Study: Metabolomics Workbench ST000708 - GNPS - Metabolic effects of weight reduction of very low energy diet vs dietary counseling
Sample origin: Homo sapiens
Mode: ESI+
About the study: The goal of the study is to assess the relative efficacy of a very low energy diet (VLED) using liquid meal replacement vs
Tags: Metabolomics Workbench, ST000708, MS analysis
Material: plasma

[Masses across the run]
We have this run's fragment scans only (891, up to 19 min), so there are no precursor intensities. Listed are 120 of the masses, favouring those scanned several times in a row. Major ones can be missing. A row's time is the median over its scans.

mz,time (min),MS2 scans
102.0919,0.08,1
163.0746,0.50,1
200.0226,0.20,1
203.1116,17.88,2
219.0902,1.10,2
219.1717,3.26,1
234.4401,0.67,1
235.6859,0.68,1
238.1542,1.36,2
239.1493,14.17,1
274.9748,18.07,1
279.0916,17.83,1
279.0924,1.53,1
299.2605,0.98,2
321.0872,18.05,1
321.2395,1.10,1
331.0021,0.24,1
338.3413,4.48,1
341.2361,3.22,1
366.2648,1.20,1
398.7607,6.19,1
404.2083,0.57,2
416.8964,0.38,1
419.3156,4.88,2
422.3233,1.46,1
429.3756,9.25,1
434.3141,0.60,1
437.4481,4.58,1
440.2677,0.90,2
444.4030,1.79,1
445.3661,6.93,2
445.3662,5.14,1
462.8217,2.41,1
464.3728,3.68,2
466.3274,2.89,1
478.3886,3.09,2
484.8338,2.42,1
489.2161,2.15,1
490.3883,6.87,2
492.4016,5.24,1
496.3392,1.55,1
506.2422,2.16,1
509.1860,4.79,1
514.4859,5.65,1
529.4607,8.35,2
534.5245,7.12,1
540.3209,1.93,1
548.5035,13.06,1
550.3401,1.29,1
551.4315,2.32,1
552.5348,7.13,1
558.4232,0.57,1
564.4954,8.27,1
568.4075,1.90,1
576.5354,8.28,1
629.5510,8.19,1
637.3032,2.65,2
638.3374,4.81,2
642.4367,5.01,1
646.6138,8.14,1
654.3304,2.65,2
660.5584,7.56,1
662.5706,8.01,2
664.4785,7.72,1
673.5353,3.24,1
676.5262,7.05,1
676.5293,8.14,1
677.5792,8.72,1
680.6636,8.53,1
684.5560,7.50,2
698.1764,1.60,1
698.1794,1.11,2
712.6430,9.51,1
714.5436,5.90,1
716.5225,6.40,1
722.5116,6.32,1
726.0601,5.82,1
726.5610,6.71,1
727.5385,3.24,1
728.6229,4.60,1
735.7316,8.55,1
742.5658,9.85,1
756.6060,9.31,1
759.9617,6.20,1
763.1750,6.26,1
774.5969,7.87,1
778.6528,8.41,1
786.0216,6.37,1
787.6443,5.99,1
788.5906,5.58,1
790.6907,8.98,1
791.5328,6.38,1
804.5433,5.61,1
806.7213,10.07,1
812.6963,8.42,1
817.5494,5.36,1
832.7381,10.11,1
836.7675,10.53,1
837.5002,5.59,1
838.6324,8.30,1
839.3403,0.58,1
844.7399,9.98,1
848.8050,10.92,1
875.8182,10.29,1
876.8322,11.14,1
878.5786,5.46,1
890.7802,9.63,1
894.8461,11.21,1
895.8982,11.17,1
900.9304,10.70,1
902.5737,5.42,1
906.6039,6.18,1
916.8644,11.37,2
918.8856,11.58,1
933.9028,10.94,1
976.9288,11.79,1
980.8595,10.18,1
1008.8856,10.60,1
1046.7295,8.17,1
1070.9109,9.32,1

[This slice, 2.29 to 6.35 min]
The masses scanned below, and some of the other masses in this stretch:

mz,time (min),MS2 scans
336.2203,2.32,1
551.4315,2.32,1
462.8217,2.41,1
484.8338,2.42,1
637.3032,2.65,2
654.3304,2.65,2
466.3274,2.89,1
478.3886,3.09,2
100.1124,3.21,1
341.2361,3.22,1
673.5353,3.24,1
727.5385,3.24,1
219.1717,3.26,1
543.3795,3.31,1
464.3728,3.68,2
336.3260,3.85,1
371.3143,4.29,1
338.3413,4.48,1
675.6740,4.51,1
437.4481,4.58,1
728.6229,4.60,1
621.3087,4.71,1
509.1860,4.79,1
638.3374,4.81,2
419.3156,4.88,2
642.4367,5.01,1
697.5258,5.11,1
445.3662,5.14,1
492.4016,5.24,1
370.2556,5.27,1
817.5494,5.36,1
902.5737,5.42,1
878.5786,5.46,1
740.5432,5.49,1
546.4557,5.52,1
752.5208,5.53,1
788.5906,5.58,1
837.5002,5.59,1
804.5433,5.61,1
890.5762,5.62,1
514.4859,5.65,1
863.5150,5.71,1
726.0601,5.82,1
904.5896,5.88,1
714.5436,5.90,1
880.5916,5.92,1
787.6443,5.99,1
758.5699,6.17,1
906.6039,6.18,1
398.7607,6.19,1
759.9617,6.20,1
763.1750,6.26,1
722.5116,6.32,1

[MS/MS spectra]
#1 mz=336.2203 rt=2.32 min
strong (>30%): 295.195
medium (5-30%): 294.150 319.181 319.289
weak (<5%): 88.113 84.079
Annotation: Ranked ion formulas (unconfirmed): C16H34NO4S+ 0.54. If right, neutral C16H33NO4S, [M+H]+. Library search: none.

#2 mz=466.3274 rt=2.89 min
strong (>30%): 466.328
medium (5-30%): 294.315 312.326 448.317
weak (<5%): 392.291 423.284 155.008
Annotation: Ion C23H49NO6P+, likely [M+H]+ of C23H48NO6P; structure open. Estimated probability 0.98. Class: Glycerophospholipids.
Peaks:
466.328 C23H49NO6P+ (precursor)
448.317 C23H47NO5P+ loss of H2O
423.284 C21H44O6P+ loss of C2H5N
392.291 C20H43NO4P+ loss of C3H6O2
312.326 C20H42NO+
294.315 C20H40N+

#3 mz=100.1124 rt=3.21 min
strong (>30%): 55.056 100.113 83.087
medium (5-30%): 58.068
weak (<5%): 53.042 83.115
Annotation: The ion is C6H14N+.

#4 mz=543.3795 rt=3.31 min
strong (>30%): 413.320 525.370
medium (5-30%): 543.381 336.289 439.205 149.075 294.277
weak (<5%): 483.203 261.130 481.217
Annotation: Tentative composition C29H55N2O5S+. Estimated probability 0.61.
Possible structures for C29H54N2O5S [M+H]+ (probability):
0.15 CCCCCCCCC=CCCCCCCCC(=O)SCCNC(=O)CCNC(=O)C(O)C(C)(C)CO (in silico)
0.85 not listed
Peaks:
543.381 C29H55N2O5S+ (precursor)
525.370 C29H53N2O4S+ loss of H2O
413.320 C23H45N2O2S+
336.289 C21H38NO2+
294.277 C19H36NO+
149.075 C5H13N2OS+

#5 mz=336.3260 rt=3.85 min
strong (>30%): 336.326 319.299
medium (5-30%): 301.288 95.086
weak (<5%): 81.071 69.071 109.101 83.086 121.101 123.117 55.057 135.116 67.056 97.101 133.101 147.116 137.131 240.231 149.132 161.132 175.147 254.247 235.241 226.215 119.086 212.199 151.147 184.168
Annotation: The ion is C22H42NO+. Estimated probability 1.00.
Peaks:
336.326 C22H42NO+ (precursor)
319.299 C22H39O+ loss of NH3
301.288 C22H37+ loss of H2O + NH3
147.116 C11H15+
135.116 C10H15+
133.101 C10H13+
123.117 C9H15+
121.101 C9H13+
109.101 C8H13+
97.101 C7H13+
95.086 C7H11+
83.086 C6H11+

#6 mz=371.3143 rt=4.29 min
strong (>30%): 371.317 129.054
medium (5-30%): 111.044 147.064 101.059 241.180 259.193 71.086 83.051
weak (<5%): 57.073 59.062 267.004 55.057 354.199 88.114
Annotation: Neutral formula C22H42O4 ([M+H]+); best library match Di(2-ethylhexyl) adipate, SMILES CCCCC(CC)COC(=O)CCCCC(=O)OCC(CC)CCCC. (Lipids and lipid-like molecules / Fatty Acyls).
Peaks:
371.317 C22H43O4+ (precursor)
241.180 C14H25O3+
147.064 C6H11O4+
129.054 C6H9O3+
111.044 C6H7O2+
101.059 C5H9O2+
71.086 C5H11+

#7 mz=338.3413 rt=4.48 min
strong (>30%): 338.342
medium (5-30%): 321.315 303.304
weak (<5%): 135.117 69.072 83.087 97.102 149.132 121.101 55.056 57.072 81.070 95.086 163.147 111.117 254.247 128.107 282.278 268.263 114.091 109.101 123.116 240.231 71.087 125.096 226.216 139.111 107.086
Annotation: The ion is C22H44NO+. Estimated probability 1.00. Class: Fatty Acyls.
Peaks:
338.342 C22H44NO+ (precursor)
321.315 C22H41O+ loss of NH3
303.304 C22H39+ loss of H2O + NH3
282.278 C18H36NO+ loss of C4H8
268.263 C17H34NO+ loss of C5H10
254.247 C16H32NO+ loss of C6H12
240.231 C15H30NO+ loss of C7H14
226.216 C14H28NO+
163.147 C12H19+
149.132 C11H17+
139.111 C9H15O+
135.117 C10H15+
128.107 C7H14NO+
125.096 C8H13O+
123.116 C9H15+
121.101 C9H13+
114.091 C6H12NO+
111.117 C8H15+
109.101 C8H13+
107.086 C8H11+
97.102 C7H13+
81.070 C6H9+

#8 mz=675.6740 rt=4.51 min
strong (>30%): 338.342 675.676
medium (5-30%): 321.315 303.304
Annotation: The ion is C44H87N2O2+. Estimated probability 0.98. Class: Fatty Acyls.
Peaks:
675.676 C44H87N2O2+ (precursor)
338.342 C22H44NO+
321.315 C22H41O+
303.304 C22H39+

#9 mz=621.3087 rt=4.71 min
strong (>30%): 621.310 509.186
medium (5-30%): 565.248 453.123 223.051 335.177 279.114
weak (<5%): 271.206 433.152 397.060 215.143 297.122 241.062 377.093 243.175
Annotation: Ion C33H51O7P2+, likely [M+H]+ of C33H50O7P2; structure open. Estimated probability 0.94. Class: Benzene and substituted derivatives.
Peaks:
621.310 C33H51O7P2+ (precursor)
565.248 C29H43O7P2+ loss of C4H8
509.186 C25H35O7P2+
453.123 C21H27O7P2+
433.152 C19H31O7P2+
397.060 C17H19O7P2+
279.114 C15H20O3P+
271.206 C19H27O+
223.051 C11H12O3P+
215.143 C15H19O+

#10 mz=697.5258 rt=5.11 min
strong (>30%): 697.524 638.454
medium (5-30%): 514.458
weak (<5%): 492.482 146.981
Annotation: [M+Na]+ of SM 32:1;O2, C37H75N2O6P. Estimated probability 0.96.
Peaks:
697.524 C37H75N2NaO6P+ (precursor)
638.454 C34H66NNaO6P+ loss of C3H9N
514.458 C32H61NNaO2+

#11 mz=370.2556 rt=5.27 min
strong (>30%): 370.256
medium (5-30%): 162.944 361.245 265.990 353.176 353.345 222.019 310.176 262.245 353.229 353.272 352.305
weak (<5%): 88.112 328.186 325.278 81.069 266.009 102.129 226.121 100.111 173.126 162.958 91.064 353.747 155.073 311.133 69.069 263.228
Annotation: Mass differences fit NH3 to 353.229. By mass alone: 100.111 C6H14N+, 88.112 C5H14N+, 69.069 C5H9+. No formula scored well. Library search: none.

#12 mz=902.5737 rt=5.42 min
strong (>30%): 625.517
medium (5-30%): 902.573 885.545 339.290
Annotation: Ion C47H85NO13P+, likely [M+NH4]+ of C47H81O13P; structure open. Estimated probability 1.00. Class: Glycerophospholipids.
Peaks:
902.573 C47H85NO13P+ (precursor)
885.545 C47H82O13P+ loss of NH3
339.290 C21H39O3+

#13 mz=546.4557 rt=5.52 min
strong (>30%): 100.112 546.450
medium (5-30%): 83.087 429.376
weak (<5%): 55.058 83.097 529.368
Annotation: By mass alone: 100.112 C6H14N+. Ranked ion formulas (unconfirmed): C31H64NO4S+ 0.10. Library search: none.

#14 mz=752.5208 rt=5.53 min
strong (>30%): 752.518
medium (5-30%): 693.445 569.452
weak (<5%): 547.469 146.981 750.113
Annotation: Ion C40H76NNaO8P+, likely [M+Na]+ of C40H76NO8P; structure open. Estimated probability 0.98. Class: Glycerophospholipids.
Peaks:
752.518 C40H76NNaO8P+ (precursor)
693.445 C37H67NaO8P+ loss of C3H9N
146.981 C2H5NaO4P+

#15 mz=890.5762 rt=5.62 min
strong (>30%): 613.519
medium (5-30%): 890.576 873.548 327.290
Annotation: Ion C46H85NO13P+, likely [M+NH4]+ of C46H81O13P; structure open. Estimated probability 0.99. Class: Glycerophospholipids.
Peaks:
890.576 C46H85NO13P+ (precursor)
873.548 C46H82O13P+ loss of NH3
613.519 C40H69O4+
327.290 C20H39O3+

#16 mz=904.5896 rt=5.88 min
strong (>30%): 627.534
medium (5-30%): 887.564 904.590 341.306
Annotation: Ion C47H87NO13P+, likely [M+NH4]+ of C47H83O13P; structure open. Estimated probability 0.99. Class: Glycerophospholipids.
Peaks:
904.590 C47H87NO13P+ (precursor)
887.564 C47H84O13P+ loss of NH3
627.534 C41H71O4+
341.306 C21H41O3+

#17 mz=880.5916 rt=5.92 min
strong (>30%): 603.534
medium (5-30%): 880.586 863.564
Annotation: Ion C45H87NO13P+, likely [M+NH4]+ of C45H83O13P; structure open. Estimated probability 1.00. Class: Glycerophospholipids.
Peaks:
880.586 C45H87NO13P+ (precursor)
863.564 C45H84O13P+ loss of NH3
603.534 C39H71O4+

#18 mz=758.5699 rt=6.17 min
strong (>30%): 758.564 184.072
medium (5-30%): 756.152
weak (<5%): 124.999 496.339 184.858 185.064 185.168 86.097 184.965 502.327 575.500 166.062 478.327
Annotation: Level 3: PC 34:2 | C42H80NO8P | [M+H]+.
Peaks:
758.564 C42H81NO8P+ (precursor)
502.327 C26H49NO6P+
496.339 C24H51NO7P+
184.072 C5H15NO4P+
124.999 C2H6O4P+

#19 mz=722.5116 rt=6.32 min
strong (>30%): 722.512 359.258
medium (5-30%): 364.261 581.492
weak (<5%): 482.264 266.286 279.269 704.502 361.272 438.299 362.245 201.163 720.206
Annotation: Ion C41H73NO7P+, likely [M+H]+ of C41H72NO7P; structure open. Estimated probability 0.99. Class: Glycerophospholipids.
Peaks:
722.512 C41H73NO7P+ (precursor)
704.502 C41H71NO6P+ loss of H2O
581.492 C39H65O3+
482.264 C25H41NO6P+
359.258 C23H35O3+
279.269 C19H35O+

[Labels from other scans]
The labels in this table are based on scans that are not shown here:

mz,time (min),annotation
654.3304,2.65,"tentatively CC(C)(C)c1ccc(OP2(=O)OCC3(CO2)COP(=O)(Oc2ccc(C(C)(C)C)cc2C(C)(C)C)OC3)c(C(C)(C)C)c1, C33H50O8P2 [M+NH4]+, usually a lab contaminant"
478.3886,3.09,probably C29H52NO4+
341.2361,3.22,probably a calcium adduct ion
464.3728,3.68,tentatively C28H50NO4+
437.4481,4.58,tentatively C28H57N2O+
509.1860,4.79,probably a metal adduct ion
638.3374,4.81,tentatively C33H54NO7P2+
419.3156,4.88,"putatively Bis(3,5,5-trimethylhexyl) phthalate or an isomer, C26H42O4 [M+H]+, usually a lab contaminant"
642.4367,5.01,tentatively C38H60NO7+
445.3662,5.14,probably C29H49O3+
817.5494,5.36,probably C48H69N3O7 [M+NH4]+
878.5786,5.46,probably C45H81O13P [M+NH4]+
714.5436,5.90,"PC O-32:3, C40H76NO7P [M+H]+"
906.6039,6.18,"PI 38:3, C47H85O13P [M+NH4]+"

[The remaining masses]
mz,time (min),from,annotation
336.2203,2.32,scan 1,unknown
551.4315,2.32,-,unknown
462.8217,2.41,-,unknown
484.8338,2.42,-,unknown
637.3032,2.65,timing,"probably [M+H]+ of the molecule that gives 654.3304 (C33H50O8P2), usually a lab contaminant"
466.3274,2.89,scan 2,probably C23H48NO6P [M+H]+
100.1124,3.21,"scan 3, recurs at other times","probably C6H14N+ (perhaps background, or a peak's tail)"
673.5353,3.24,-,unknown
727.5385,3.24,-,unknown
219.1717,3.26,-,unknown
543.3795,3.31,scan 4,tentatively C29H55N2O5S+
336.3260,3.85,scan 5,C22H42NO+
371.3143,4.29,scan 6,"putatively Di(2-ethylhexyl) adipate, C22H42O4 [M+H]+, usually a lab contaminant"
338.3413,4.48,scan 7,C22H44NO+
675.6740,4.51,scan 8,C44H87N2O2+
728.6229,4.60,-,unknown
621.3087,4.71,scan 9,probably C33H50O7P2 [M+H]+
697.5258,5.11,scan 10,"SM 32:1;O2, C37H75N2O6P [M+Na]+"
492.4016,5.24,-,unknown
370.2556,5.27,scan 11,unknown
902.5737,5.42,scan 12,probably C47H81O13P [M+NH4]+
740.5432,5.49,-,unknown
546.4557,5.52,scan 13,unknown
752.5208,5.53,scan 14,probably C40H76NO8P [M+Na]+
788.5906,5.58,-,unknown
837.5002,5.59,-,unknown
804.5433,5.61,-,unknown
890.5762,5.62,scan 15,probably C46H81O13P [M+NH4]+
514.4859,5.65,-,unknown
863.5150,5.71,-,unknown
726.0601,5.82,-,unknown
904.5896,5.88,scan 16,probably C47H83O13P [M+NH4]+
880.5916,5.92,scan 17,probably C45H83O13P [M+NH4]+
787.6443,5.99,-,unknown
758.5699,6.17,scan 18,"PC 34:2, C42H80NO8P [M+H]+"
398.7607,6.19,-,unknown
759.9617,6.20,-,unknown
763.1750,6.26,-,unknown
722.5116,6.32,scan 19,probably C41H72NO7P [M+H]+

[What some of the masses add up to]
- At 2.65 min, 2 masses probably come from one molecule, tentatively CC(C)(C)c1ccc(OP2(=O)OCC3(CO2)COP(=O)(Oc2ccc(C(C)(C)C)cc2C(C)(C)C)OC3)c(C(C)(C)C)c1 (C33H50O8P2), usually a lab contaminant: 654.3304 [M+NH4]+ and 637.3032 [M+H]+.